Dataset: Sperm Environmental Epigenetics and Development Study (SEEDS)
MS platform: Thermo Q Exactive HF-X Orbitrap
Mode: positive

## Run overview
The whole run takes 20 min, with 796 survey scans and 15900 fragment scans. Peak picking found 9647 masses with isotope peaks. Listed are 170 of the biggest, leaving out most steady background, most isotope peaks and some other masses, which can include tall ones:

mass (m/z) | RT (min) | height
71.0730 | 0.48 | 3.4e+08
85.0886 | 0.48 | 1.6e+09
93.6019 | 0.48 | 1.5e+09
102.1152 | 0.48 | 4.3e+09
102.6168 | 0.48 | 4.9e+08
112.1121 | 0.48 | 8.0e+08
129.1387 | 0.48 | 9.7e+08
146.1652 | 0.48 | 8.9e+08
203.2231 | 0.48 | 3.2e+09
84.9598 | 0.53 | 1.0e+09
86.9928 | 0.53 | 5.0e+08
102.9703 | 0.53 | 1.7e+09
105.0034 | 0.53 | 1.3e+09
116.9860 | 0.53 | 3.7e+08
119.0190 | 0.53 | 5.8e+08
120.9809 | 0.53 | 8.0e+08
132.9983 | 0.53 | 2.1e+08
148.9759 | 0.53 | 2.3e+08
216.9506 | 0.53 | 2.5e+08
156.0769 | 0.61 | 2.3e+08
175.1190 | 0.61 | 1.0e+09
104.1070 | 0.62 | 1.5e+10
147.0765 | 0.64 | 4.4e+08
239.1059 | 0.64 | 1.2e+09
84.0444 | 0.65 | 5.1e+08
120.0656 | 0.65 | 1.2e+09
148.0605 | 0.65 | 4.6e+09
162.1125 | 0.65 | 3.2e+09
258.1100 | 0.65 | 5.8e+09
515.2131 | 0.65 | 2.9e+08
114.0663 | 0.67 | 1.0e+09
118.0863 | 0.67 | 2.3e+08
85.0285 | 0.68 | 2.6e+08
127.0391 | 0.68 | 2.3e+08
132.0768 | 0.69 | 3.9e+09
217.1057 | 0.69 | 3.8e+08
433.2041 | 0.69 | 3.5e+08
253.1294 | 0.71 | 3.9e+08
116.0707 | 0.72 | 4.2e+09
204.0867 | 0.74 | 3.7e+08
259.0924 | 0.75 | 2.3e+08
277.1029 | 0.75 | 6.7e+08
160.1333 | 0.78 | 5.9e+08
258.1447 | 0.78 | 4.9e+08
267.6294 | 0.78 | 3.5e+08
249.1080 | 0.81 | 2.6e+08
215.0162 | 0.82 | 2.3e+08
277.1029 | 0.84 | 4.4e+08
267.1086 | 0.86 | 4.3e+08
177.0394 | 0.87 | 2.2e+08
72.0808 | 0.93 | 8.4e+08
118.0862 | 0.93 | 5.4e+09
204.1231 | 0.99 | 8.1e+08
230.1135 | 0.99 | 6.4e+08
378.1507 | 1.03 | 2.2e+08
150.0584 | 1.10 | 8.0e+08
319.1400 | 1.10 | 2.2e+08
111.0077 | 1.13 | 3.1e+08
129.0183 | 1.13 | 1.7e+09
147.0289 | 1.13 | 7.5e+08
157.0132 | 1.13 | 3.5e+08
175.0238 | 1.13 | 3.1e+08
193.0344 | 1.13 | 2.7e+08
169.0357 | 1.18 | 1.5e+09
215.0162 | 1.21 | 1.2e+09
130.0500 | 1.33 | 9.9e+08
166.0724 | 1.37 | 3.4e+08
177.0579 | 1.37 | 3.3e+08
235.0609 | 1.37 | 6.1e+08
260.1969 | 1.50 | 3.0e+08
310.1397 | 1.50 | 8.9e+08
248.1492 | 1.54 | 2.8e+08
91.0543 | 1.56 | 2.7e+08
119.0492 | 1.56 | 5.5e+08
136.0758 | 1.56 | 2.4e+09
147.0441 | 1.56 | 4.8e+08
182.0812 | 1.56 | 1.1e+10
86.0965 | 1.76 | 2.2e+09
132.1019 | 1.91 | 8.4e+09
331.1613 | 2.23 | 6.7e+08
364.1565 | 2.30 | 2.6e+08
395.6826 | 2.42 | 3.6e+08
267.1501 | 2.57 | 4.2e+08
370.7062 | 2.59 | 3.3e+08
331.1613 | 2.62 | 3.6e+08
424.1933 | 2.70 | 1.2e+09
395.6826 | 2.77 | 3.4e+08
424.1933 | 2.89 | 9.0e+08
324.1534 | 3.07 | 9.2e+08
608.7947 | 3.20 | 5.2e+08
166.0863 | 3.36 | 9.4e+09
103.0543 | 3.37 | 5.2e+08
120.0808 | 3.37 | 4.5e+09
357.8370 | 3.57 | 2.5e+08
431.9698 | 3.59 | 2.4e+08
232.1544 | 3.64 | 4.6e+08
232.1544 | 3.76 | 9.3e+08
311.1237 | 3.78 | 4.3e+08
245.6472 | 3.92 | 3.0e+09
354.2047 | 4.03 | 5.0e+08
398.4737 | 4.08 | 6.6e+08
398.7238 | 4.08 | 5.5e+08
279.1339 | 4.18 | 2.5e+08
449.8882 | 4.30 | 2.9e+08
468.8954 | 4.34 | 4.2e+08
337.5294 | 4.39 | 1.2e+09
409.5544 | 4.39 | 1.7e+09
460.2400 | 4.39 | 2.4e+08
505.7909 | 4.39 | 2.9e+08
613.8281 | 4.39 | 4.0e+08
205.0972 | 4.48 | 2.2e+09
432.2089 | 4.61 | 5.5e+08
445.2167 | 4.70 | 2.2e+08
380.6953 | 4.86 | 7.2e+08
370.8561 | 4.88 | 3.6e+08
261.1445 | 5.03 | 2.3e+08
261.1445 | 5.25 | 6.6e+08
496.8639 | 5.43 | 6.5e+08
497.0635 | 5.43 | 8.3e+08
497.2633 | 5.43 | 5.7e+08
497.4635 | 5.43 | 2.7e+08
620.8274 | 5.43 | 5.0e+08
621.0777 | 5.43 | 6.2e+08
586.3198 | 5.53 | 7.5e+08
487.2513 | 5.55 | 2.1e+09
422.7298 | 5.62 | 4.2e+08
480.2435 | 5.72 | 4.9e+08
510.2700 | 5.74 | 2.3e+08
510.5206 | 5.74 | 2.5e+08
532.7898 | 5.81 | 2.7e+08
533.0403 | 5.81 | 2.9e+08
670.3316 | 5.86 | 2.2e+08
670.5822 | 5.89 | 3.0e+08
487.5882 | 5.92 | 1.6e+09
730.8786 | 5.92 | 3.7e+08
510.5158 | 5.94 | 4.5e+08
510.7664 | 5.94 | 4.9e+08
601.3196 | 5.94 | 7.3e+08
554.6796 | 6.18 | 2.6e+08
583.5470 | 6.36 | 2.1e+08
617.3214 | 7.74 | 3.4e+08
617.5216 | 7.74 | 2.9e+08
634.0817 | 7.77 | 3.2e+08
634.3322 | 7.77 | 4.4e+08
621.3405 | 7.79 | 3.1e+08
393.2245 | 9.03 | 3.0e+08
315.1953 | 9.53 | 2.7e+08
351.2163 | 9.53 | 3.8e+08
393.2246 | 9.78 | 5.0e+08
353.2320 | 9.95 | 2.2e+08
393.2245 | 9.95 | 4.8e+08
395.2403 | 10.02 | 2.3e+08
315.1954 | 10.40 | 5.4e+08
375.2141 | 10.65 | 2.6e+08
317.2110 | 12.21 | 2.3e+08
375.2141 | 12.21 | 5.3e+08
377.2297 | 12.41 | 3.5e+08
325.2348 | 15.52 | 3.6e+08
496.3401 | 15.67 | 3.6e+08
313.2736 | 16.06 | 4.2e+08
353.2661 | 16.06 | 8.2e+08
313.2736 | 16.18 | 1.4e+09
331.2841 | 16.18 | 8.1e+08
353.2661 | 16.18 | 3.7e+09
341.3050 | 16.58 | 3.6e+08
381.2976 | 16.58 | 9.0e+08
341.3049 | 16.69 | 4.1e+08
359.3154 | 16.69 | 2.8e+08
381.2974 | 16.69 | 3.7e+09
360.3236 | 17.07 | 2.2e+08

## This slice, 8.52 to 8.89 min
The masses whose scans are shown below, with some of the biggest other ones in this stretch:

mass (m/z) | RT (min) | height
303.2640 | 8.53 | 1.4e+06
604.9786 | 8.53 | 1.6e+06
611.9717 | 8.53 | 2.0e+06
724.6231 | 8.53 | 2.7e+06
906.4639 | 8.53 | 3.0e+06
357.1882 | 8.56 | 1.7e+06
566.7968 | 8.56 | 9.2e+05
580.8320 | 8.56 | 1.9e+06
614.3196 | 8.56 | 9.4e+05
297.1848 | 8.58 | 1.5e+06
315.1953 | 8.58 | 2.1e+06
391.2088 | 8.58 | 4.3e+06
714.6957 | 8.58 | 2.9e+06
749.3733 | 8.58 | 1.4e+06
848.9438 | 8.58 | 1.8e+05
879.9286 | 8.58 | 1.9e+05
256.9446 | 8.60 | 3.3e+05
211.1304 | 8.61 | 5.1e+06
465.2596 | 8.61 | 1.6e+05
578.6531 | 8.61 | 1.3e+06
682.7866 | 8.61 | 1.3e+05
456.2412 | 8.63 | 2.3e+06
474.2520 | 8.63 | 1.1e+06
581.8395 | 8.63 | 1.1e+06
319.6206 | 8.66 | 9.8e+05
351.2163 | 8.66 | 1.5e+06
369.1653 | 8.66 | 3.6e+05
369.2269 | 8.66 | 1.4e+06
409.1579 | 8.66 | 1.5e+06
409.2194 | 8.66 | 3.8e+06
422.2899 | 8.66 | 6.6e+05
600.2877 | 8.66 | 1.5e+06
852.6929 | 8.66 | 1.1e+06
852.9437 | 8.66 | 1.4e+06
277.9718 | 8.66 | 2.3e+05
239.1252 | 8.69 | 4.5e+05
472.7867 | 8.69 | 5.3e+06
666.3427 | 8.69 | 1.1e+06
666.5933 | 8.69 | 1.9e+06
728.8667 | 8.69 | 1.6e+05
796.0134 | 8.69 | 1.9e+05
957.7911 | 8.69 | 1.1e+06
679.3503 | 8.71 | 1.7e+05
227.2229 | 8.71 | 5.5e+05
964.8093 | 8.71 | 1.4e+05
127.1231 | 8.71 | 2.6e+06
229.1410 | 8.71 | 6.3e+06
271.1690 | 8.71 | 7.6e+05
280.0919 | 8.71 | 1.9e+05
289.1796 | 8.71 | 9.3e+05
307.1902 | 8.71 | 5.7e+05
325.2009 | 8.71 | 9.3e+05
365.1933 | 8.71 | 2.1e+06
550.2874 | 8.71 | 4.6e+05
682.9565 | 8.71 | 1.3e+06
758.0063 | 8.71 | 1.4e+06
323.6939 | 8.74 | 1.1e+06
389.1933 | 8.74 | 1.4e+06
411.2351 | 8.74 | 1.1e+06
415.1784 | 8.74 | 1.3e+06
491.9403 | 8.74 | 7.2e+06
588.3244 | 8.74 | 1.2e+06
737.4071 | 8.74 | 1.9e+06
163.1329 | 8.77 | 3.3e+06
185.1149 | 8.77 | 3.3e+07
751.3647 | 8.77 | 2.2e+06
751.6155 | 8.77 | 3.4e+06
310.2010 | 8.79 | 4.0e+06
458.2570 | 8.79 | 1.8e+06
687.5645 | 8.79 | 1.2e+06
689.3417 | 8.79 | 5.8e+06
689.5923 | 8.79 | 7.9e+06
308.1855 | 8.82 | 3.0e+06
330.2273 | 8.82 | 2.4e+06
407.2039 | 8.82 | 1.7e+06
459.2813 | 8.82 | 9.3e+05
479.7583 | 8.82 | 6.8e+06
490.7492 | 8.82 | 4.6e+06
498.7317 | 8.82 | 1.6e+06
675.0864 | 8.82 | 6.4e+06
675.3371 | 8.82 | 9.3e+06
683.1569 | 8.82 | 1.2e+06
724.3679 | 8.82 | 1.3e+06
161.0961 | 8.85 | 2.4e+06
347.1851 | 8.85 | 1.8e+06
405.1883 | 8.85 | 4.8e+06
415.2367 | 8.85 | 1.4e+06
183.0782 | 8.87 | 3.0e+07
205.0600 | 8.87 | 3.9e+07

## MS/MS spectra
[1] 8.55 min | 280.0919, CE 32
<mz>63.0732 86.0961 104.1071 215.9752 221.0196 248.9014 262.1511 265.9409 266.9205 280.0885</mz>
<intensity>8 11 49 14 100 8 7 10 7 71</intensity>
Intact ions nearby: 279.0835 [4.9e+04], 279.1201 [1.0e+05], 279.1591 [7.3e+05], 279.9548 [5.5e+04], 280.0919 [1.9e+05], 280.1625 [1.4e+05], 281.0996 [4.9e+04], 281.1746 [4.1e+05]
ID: Mass differences fit C3H9N to 221.0196. Fragments with one fitting formula: 86.0961 C5H12N+. No formula scored well. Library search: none. The spectrum may be mixed.

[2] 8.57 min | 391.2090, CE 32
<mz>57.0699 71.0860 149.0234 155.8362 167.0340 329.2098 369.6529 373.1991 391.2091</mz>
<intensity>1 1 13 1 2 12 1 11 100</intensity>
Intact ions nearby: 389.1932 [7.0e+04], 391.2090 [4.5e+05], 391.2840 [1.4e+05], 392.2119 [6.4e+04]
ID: Likely formula C20H32O6 ([M+Na]+, ion C20H32NaO6+).
Assigned peaks: 391.2091 C20H32NaO6+ precursor; 373.1991 C20H30NaO5+ (H2O lost); 329.2098 C19H30NaO3+ (CH2O3 lost); 167.0340 C8H7O4+; 149.0234 C8H5O3+; 71.0860 C5H11+; 57.0699 C4H9+

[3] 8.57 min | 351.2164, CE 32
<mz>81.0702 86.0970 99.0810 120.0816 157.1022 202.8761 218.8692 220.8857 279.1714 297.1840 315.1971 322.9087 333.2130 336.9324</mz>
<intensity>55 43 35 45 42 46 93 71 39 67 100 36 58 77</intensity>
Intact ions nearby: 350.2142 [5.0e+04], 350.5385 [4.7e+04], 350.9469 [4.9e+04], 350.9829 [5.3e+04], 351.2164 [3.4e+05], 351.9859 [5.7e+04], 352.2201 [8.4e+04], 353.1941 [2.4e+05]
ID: Mass differences fit 3 H2O to 297.1840. Fragments with one fitting formula: 99.0810 C6H11O+, 86.0970 C5H12N+, 81.0702 C6H9+. No formula scored well. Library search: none.

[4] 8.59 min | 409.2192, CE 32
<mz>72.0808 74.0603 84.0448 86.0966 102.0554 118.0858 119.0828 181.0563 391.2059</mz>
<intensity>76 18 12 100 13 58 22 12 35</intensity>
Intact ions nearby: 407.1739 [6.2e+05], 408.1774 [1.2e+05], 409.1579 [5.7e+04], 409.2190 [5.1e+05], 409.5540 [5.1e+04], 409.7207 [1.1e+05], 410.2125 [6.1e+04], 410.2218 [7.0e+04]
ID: Fragments with one fitting formula: 118.0858 C5H12NO2+, 102.0554 C4H8NO2+, 86.0966 C5H12N+, 84.0448 C4H6NO+, 74.0603 C3H8NO+, 72.0808 C4H10N+. No formula scored well. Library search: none.

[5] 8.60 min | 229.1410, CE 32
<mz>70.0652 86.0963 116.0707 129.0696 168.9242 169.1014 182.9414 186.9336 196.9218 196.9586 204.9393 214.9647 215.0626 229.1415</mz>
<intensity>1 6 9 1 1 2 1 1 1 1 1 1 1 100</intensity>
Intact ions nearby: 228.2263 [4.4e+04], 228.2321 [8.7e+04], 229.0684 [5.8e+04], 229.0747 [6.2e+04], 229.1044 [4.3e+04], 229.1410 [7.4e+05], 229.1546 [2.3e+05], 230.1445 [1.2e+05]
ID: Likely inorganic or metal-containing ion. This scan alone may not settle the call.

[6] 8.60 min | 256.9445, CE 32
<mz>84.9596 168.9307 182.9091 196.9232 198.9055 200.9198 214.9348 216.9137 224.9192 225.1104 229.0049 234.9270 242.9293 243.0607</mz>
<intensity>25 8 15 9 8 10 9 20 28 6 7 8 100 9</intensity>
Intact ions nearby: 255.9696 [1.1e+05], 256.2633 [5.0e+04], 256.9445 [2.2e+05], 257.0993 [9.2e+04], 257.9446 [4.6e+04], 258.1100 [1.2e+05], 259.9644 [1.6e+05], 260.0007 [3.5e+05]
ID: Likely inorganic or metal-containing ion.

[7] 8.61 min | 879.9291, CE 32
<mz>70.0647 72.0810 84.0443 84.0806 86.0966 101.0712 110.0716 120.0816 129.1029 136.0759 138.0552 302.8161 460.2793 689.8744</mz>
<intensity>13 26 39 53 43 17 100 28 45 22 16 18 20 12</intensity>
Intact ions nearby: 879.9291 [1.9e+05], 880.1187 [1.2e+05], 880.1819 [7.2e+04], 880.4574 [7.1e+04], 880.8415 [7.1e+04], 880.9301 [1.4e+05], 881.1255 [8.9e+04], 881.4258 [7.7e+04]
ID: Fragments with one fitting formula: 138.0552 C7H8NO2+, 136.0759 C8H10NO+, 129.1029 C6H13N2O+, 110.0716 C5H8N3+, 101.0712 C4H9N2O+, 86.0966 C5H12N+, 84.0806 C5H10N+, 84.0443 C4H6NO+, 72.0810 C4H10N+, 70.0647 C4H8N+. No formula scored well. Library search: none. The spectrum may be mixed.

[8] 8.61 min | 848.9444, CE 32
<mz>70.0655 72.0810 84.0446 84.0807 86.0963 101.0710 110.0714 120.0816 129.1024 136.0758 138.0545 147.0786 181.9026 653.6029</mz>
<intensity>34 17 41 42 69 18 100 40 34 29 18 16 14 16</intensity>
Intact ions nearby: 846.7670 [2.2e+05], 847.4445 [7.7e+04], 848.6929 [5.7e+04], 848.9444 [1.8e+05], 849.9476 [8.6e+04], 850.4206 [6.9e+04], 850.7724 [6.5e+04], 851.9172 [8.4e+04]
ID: Fragments with one fitting formula: 136.0758 C8H10NO+, 129.1024 C6H13N2O+, 110.0714 C5H8N3+, 101.0710 C4H9N2O+, 86.0963 C5H12N+, 84.0807 C5H10N+, 84.0446 C4H6NO+, 72.0810 C4H10N+, 70.0655 C4H8N+. No formula scored well. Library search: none.

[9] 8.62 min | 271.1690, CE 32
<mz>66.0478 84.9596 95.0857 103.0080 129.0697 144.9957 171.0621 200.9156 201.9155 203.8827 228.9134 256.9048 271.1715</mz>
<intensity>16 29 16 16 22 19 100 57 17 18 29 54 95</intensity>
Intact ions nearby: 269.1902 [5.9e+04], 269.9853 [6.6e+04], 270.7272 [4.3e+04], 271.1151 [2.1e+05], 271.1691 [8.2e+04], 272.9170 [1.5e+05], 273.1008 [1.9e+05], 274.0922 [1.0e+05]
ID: Fragments with one fitting formula: 129.0697 C10H9+, 95.0857 C7H11+. No formula scored well. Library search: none. The spectrum may be mixed.

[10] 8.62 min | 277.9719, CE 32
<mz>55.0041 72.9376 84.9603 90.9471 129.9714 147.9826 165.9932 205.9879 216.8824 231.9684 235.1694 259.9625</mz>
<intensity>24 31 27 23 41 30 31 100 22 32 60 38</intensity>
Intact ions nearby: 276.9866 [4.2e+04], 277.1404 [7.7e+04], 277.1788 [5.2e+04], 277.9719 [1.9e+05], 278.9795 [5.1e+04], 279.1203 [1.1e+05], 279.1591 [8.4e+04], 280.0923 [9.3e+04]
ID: Likely inorganic or metal-containing ion.

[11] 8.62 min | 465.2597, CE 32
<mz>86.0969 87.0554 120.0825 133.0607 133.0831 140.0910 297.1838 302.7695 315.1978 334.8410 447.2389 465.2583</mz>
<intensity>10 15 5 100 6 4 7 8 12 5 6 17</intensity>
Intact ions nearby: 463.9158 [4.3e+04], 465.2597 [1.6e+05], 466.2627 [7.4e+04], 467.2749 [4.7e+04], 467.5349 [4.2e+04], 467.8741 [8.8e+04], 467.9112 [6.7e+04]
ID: Fragments with one fitting formula: 87.0554 C3H7N2O+, 86.0969 C5H12N+. No formula scored well. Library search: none.

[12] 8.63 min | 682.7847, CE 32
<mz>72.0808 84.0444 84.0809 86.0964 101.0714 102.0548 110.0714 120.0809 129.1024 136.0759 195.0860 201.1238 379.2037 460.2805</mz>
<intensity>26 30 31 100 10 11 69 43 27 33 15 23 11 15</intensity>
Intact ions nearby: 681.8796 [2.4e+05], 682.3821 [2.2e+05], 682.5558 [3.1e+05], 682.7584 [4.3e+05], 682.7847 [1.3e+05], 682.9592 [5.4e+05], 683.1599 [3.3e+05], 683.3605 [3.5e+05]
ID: Fragments with one fitting formula: 136.0759 C8H10NO+, 129.1024 C6H13N2O+, 120.0809 C8H10N+, 110.0714 C5H8N3+, 102.0548 C4H8NO2+, 101.0714 C4H9N2O+, 86.0964 C5H12N+, 84.0809 C5H10N+, 84.0444 C4H6NO+, 72.0808 C4H10N+. No formula scored well. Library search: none. The spectrum may be mixed.

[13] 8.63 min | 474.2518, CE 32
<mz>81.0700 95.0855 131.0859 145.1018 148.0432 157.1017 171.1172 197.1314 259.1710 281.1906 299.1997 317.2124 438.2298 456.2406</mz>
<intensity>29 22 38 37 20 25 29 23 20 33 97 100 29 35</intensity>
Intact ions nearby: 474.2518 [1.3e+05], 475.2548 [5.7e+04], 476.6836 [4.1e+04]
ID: Likely formula C23H39NO7S ([M+H]+, ion C23H40NO7S+).
Assigned peaks: 456.2406 C23H38NO6S+ (H2O lost); 438.2298 C23H36NO5S+ (2 H2O lost); 317.2124 C20H29O3+; 299.1997 C20H27O2+; 281.1906 C20H25O+; 171.1172 C13H15+; 157.1017 C12H13+; 148.0432 C5H10NO2S+; 145.1018 C11H13+; 131.0859 C10H11+; 95.0855 C7H11+; 81.0700 C6H9+

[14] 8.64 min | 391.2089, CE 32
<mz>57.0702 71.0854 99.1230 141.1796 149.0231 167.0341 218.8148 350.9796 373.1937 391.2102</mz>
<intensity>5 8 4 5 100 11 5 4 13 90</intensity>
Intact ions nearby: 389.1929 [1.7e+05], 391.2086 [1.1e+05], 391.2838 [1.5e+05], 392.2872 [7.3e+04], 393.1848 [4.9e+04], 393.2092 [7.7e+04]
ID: Likely formula C20H32O6 ([M+Na]+, ion C20H32NaO6+). This scan alone may not settle the call. The spectrum may be mixed.
Assigned peaks: 391.2102 C20H32NaO6+ precursor; 167.0341 C8H7O4+; 149.0231 C8H5O3+; 71.0854 C5H11+; 57.0702 C4H9+

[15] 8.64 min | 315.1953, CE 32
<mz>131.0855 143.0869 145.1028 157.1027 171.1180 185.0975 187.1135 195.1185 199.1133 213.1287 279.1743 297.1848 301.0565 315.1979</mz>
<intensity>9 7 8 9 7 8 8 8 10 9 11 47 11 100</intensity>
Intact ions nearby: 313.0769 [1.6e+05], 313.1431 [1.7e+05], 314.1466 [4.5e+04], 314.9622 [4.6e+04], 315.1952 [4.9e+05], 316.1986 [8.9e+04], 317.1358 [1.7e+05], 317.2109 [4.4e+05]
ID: Mass differences fit H2O to 297.1848, 2 H2O to 279.1743. Formula candidates: C20H27O3+, score 0.84. Assuming C20H27O3+: assigned product ions: 297.1848 C20H25O2+, 279.1743 C20H23O+, 171.1180 C13H15+, 131.0855 C10H11+. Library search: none.

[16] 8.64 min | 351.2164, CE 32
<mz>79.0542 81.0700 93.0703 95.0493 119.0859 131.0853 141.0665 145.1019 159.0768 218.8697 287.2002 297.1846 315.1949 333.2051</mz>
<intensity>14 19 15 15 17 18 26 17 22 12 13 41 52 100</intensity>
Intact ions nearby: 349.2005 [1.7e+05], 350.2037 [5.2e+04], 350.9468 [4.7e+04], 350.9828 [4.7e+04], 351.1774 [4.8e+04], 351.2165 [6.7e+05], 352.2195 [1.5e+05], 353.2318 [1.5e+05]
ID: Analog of PGB1 (CCCCCC(O)C=CC1=C(CCCCCCC(=O)O)C(=O)CC1); mass difference +13.9793, +O -H2. (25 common, 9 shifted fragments) Likely C20H30O5, observed as [M+H]+. The scaffold is a hypothesis.
Assigned peaks: 333.2051 C20H29O4+ (H2O lost); 315.1949 C20H27O3+ (2 H2O lost); 297.1846 C20H25O2+ (3 H2O lost); 287.2002 C19H27O2+ (CH2O2 + H2O lost); 145.1019 C11H13+; 131.0853 C10H11+; 119.0859 C9H11+; 95.0493 C6H7O+; 93.0703 C7H9+; 81.0700 C6H9+; 79.0542 C6H7+

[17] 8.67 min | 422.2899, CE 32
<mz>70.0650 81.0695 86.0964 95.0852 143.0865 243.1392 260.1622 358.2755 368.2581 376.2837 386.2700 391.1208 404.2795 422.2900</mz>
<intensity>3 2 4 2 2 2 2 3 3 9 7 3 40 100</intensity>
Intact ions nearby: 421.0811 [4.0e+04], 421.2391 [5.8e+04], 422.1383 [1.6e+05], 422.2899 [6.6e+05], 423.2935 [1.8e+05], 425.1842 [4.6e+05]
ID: Ion formula C24H40NO5+; adduct and structure open.
Assigned peaks: 422.2900 C24H40NO5+ precursor; 404.2795 C24H38NO4+ (H2O lost); 386.2700 C24H36NO3+ (2 H2O lost); 376.2837 C23H38NO3+ (CH2O2 lost); 368.2581 C24H34NO2+ (3 H2O lost); 358.2755 C23H36NO2+ (CH2O2 + H2O lost); 86.0964 C5H12N+; 81.0695 C6H9+; 70.0650 C4H8N+

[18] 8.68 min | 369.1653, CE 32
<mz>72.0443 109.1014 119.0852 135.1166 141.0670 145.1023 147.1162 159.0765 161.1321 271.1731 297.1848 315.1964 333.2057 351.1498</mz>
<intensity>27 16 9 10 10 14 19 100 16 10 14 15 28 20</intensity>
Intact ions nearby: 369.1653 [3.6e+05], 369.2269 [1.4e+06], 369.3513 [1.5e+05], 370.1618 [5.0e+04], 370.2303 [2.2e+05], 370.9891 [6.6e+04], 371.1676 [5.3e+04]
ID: Fragments with one fitting formula: 161.1321 C12H17+, 159.0765 C6H11N2O3+, 135.1166 C10H15+, 119.0852 C9H11+, 109.1014 C8H13+, 72.0443 C3H6NO+. Formula candidates: C17H25N2O7+, score 0.13. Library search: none. The spectrum may be mixed.

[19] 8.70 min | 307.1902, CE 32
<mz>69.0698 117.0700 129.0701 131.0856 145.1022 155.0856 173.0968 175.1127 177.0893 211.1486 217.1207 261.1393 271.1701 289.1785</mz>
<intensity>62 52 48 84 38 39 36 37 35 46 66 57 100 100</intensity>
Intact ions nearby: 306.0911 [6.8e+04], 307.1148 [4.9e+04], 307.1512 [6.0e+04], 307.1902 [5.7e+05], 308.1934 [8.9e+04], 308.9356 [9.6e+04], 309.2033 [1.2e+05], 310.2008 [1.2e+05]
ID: Ion formula C18H27O4+; adduct and structure open.
Assigned peaks: 271.1701 C18H23O2+ (2 H2O lost); 211.1486 C16H19+; 175.1127 C12H15O+; 173.0968 C12H13O+; 155.0856 C12H11+; 145.1022 C11H13+; 131.0856 C10H11+; 129.0701 C10H9+; 117.0700 C9H9+; 69.0698 C5H9+

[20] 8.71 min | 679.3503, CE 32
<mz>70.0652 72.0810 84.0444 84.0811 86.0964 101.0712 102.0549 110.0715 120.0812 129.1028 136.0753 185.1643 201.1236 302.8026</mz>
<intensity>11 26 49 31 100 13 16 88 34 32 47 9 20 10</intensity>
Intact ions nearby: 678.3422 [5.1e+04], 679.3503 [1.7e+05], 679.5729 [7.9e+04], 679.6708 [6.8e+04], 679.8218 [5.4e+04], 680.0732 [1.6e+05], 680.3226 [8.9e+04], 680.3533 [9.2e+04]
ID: Fragments with one fitting formula: 129.1028 C6H13N2O+, 120.0812 C8H10N+, 110.0715 C5H8N3+, 102.0549 C4H8NO2+, 101.0712 C4H9N2O+, 86.0964 C5H12N+, 84.0811 C5H10N+, 84.0444 C4H6NO+, 72.0810 C4H10N+, 70.0652 C4H8N+. No formula scored well. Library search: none. The spectrum may be mixed.

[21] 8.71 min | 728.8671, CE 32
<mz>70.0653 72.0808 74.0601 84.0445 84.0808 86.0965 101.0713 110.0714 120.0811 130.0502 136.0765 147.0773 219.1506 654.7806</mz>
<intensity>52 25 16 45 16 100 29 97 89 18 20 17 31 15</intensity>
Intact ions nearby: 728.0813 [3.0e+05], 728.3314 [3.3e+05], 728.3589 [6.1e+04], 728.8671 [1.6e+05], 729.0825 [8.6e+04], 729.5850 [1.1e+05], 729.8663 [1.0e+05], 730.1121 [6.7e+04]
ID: Fragments with one fitting formula: 130.0502 C5H8NO3+, 120.0811 C8H10N+, 110.0714 C5H8N3+, 101.0713 C4H9N2O+, 86.0965 C5H12N+, 84.0808 C5H10N+, 84.0445 C4H6NO+, 74.0601 C3H8NO+, 72.0808 C4H10N+, 70.0653 C4H8N+. No formula scored well. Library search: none. The spectrum may be mixed.

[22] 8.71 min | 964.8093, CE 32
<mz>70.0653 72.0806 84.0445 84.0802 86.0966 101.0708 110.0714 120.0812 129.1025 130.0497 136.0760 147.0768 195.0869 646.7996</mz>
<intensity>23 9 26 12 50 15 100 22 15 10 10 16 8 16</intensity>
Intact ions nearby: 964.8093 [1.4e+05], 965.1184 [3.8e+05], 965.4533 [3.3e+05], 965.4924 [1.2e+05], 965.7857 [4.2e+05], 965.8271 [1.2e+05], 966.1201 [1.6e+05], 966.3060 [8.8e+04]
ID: Fragments with one fitting formula: 147.0768 C5H11N2O3+, 136.0760 C8H10NO+, 130.0497 C5H8NO3+, 129.1025 C6H13N2O+, 120.0812 C8H10N+, 110.0714 C5H8N3+, 101.0708 C4H9N2O+, 86.0966 C5H12N+, 84.0445 C4H6NO+, 72.0806 C4H10N+, 70.0653 C4H8N+. No formula scored well. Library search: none. The spectrum may be mixed.

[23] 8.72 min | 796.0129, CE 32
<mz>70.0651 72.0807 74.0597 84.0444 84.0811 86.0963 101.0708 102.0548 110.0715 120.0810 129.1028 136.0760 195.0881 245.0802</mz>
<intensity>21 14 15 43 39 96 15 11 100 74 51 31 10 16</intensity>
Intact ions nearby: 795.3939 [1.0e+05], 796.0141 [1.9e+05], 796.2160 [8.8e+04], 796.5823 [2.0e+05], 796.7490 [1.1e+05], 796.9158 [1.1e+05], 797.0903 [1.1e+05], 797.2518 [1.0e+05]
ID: Fragments with one fitting formula: 136.0760 C8H10NO+, 129.1028 C6H13N2O+, 120.0810 C8H10N+, 110.0715 C5H8N3+, 102.0548 C4H8NO2+, 101.0708 C4H9N2O+, 86.0963 C5H12N+, 84.0811 C5H10N+, 84.0444 C4H6NO+, 74.0597 C3H8NO+, 72.0807 C4H10N+, 70.0651 C4H8N+. No formula scored well. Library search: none. The spectrum may be mixed.

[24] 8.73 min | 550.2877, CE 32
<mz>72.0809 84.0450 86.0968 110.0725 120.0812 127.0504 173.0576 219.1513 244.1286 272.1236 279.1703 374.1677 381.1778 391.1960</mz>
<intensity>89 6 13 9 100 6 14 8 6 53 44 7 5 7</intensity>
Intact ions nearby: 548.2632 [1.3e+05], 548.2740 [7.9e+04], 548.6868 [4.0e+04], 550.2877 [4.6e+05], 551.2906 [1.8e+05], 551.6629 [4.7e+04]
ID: Likely formula C26H39N5O8 ([M+H]+, ion C26H40N5O8+).
Assigned peaks: 381.1778 C17H25N4O6+; 374.1677 C14H24N5O7+; 279.1703 C15H23N2O3+; 272.1236 C11H18N3O5+; 244.1286 C10H18N3O4+; 173.0576 C9H7N3O+•; 127.0504 C5H7N2O2+; 120.0812 C8H10N+; 86.0968 C5H12N+; 84.0450 C4H6NO+; 72.0809 C4H10N+

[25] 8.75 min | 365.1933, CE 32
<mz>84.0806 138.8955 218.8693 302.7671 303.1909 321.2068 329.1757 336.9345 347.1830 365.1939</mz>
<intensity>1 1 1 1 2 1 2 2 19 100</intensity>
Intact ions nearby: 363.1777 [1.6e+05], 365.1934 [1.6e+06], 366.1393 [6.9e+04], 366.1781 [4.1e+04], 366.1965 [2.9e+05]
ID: Likely formula C18H30O6 ([M+Na]+, ion C18H30NaO6+).
Possible structures for C18H30O6 [M+Na]+ (probability): 2,3-Dinor-6-keto-prostaglandin F1 a, CCCCCC(O)C=CC1C(O)CC(O)C1CC(=O)CCC(=O)O, p=35%; 2,3-Dinor-TXB2 (LMFA03030003), CCCCCC(O)C=CC1OC(O)CC(O)C1CC=CCC(=O)O, p=14%; CCCCCC(C=CC1C(O)CC(=O)C1CCCCC(=O)O)OO, p=3%; something else, p=48%
Assigned peaks: 365.1939 C18H30NaO6+ precursor; 347.1830 C18H28NaO5+ (H2O lost)

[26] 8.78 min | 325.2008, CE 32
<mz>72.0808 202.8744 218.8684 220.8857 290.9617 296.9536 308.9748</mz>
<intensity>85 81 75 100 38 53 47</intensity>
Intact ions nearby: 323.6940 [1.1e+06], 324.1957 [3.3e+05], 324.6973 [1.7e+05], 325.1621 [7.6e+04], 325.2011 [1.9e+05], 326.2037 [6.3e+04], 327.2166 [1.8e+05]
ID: Tentative composition C18H29O5+. This ion alone may not settle the call. Much of the strong signal is not assigned to this ion. The spectrum may be mixed.

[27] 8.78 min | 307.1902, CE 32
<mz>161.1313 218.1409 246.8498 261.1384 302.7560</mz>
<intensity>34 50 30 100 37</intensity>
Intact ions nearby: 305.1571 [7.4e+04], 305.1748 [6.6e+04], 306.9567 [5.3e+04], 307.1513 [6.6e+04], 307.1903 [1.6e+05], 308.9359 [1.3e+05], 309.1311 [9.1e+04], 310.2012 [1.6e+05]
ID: Ion formula C18H27O4+; adduct and structure open. This scan alone may not settle the call. Much of the strong signal is not assigned to this ion.

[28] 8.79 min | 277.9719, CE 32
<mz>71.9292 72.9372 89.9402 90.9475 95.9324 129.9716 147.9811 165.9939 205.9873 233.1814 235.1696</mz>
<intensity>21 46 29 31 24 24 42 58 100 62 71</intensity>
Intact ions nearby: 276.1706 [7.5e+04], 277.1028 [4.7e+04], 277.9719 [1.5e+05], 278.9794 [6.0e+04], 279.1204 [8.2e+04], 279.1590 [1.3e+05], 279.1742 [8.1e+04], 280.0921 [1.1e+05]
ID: Likely inorganic or metal-containing ion.

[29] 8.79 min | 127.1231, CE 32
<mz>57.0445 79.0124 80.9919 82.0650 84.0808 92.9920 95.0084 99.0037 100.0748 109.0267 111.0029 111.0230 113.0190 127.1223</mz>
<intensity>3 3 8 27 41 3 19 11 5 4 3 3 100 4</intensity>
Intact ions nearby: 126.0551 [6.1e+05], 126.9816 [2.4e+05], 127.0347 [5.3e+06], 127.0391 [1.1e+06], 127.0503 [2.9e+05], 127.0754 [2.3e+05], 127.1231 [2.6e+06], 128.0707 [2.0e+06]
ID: Tentative composition C7H15N2+. This spectrum alone may not be enough to confirm it. The spectrum may be mixed.

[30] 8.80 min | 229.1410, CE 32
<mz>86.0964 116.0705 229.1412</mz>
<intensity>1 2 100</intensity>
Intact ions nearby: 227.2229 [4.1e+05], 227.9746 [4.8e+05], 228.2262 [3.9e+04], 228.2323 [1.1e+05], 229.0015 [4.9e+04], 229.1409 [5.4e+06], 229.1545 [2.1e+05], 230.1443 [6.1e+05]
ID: Likely inorganic or metal-containing ion. This scan alone may not settle the call.

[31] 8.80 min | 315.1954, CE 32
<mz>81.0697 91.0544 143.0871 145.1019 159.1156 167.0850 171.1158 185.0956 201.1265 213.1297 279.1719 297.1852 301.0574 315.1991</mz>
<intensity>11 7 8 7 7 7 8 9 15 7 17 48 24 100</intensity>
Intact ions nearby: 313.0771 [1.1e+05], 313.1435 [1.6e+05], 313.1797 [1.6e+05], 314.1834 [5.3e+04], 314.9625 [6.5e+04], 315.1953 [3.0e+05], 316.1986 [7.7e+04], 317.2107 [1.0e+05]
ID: Mass differences fit H2O to 297.1852. Fragments with one fitting formula: 145.1019 C11H13+, 91.0544 C7H7+, 81.0697 C6H9+. No formula scored well. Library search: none.

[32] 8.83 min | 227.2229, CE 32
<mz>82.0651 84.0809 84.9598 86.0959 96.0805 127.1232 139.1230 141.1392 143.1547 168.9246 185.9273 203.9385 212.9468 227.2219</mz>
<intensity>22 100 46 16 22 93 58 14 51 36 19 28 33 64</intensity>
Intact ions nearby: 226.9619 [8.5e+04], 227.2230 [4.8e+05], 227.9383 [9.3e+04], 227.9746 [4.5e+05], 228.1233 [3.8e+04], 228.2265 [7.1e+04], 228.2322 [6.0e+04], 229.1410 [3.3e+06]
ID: Tentative composition C12H27N4+.
Possible structures for C12H26N4 [M+H]+ (probability): 1,5,9,13-tetrazacyclohexadec-13-ene, C1=NCCCNCCCNCCCNCC1, p=24%; 1,5,8,12-tetrazabicyclo[10.2.2]hexadecane, C1CNCCNCCCN2CCN(C1)CC2, p=10%; 1,4,8,11-tetrazabicyclo[6.6.2]hexadecane, C1CNCCN2CCCNCCN(C1)CC2, p=6%; something else, p=60%
Assigned peaks: 227.2219 C12H27N4+ precursor; 143.1547 C8H19N2+ (C4H8N2 lost); 141.1392 C8H17N2+ (C4H10N2 lost); 139.1230 C8H15N2+ (C4H12N2 lost); 127.1232 C7H15N2+; 96.0805 C6H10N+; 86.0959 C5H12N+; 84.0809 C5H10N+; 82.0651 C5H8N+

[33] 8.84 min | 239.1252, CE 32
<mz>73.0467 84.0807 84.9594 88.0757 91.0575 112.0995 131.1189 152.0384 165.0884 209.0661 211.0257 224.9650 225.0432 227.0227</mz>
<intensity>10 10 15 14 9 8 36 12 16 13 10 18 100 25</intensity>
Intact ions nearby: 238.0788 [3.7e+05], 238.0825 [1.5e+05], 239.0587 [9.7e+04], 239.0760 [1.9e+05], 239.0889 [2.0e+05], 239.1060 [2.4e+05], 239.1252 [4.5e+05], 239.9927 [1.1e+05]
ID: Likely siloxane background ion. The spectrum may be mixed.

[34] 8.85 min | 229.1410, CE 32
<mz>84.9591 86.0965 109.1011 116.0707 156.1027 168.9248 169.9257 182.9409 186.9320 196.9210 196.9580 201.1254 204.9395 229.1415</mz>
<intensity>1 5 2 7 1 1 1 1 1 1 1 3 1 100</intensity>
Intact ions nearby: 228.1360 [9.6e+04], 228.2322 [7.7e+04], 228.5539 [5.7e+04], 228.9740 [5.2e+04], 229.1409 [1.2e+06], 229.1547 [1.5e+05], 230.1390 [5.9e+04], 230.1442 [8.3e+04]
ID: Likely inorganic or metal-containing ion. This scan alone may not settle the call.

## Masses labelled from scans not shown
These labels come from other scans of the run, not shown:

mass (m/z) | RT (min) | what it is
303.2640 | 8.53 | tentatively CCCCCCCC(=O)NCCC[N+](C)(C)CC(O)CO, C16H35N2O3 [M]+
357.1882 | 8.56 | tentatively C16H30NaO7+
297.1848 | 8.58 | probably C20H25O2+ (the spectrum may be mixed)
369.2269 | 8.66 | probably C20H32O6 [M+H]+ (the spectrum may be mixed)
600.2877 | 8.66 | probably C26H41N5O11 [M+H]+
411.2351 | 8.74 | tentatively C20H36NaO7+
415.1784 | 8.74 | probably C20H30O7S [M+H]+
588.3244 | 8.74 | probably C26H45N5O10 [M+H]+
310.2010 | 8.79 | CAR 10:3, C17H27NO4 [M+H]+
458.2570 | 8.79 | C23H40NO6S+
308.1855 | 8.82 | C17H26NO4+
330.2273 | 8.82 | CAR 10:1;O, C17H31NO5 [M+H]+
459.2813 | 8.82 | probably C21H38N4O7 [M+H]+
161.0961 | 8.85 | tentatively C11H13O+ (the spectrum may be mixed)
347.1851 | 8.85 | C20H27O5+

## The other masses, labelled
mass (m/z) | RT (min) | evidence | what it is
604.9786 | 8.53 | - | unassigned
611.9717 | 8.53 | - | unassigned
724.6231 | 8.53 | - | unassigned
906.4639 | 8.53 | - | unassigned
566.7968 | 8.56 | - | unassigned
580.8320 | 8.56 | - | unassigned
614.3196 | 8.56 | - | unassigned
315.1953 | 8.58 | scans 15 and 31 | unassigned
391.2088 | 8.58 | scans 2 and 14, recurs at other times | probably C20H32O6 [M+Na]+ (perhaps background, or a peak's tail)
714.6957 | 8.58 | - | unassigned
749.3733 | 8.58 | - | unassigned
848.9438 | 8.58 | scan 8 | unassigned
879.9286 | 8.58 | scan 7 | unassigned
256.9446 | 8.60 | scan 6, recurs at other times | probably an inorganic or metal-containing ion (perhaps background, or a peak's tail)
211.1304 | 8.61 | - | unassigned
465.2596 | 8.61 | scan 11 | unassigned
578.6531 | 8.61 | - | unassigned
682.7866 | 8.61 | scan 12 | unassigned
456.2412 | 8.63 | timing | probably [M+H-H2O]+ of the molecule that gives 474.2520 (C23H39NO7S)
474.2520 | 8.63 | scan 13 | probably C23H39NO7S [M+H]+
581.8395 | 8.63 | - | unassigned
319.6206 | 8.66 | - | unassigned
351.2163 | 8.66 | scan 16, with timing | probably [M+H-H2O]+ of the molecule that gives 369.2269 (C20H32O6)
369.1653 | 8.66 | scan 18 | unassigned
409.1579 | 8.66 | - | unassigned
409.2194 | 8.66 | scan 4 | unassigned
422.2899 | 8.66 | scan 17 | C24H40NO5+
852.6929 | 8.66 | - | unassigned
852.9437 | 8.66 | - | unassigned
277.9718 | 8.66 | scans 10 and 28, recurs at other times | probably an inorganic or metal-containing ion (perhaps background, or a peak's tail)
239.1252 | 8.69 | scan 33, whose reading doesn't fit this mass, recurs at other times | unassigned (perhaps background, or a peak's tail)
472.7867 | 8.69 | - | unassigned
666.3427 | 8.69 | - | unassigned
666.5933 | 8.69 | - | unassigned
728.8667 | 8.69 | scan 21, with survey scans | probably an isotope peak of 728.3600
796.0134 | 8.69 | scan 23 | unassigned
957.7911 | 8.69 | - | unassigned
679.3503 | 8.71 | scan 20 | unassigned
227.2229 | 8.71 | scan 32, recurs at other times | tentatively C12H27N4+ (perhaps background, or a peak's tail)
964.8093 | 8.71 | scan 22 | unassigned
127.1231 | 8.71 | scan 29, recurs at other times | tentatively C7H15N2+ (the spectrum may be mixed) (perhaps background, or a peak's tail)
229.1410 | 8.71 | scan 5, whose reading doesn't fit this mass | unassigned
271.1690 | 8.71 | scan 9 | unassigned
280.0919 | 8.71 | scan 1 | unassigned
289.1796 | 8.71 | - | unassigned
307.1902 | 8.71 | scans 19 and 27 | C18H27O4+
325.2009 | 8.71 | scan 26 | tentatively C18H29O5+ (the spectrum may be mixed)
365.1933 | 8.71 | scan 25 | probably C18H30O6 [M+Na]+
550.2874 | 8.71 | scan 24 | probably C26H39N5O8 [M+H]+
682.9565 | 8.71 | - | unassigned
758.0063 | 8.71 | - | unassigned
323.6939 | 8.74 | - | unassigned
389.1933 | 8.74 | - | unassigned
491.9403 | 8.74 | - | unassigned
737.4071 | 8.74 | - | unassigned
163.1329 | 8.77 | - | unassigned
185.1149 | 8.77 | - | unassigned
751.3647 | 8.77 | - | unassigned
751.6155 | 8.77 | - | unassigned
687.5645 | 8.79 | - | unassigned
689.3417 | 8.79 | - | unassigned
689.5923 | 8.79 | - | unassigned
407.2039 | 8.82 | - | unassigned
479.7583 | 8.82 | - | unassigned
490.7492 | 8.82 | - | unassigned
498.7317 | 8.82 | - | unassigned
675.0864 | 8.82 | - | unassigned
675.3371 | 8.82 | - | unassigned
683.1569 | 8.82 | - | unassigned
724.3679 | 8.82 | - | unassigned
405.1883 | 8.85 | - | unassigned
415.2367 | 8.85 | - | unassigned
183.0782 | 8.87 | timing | probably [M+Na]+ of the molecule that gives 161.0961 (tentatively C11H12O)
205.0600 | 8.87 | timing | probably [M+2Na-H]+ of the molecule that gives 161.0961 (tentatively C11H12O)

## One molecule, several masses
- At 8.63 min, 2 masses probably come from one molecule, C23H39NO7S: 474.2520 [M+H]+ and 456.2412 [M+H-H2O]+.
- At 8.66 min, 2 masses probably come from one molecule, C20H32O6: 369.2269 [M+H]+ and 351.2163 [M+H-H2O]+.
- At 8.85 min, 3 masses probably come from one molecule, C11H12O: 161.0961 [M+H]+, 183.0782 [M+Na]+ and 205.0600 [M+2Na-H]+.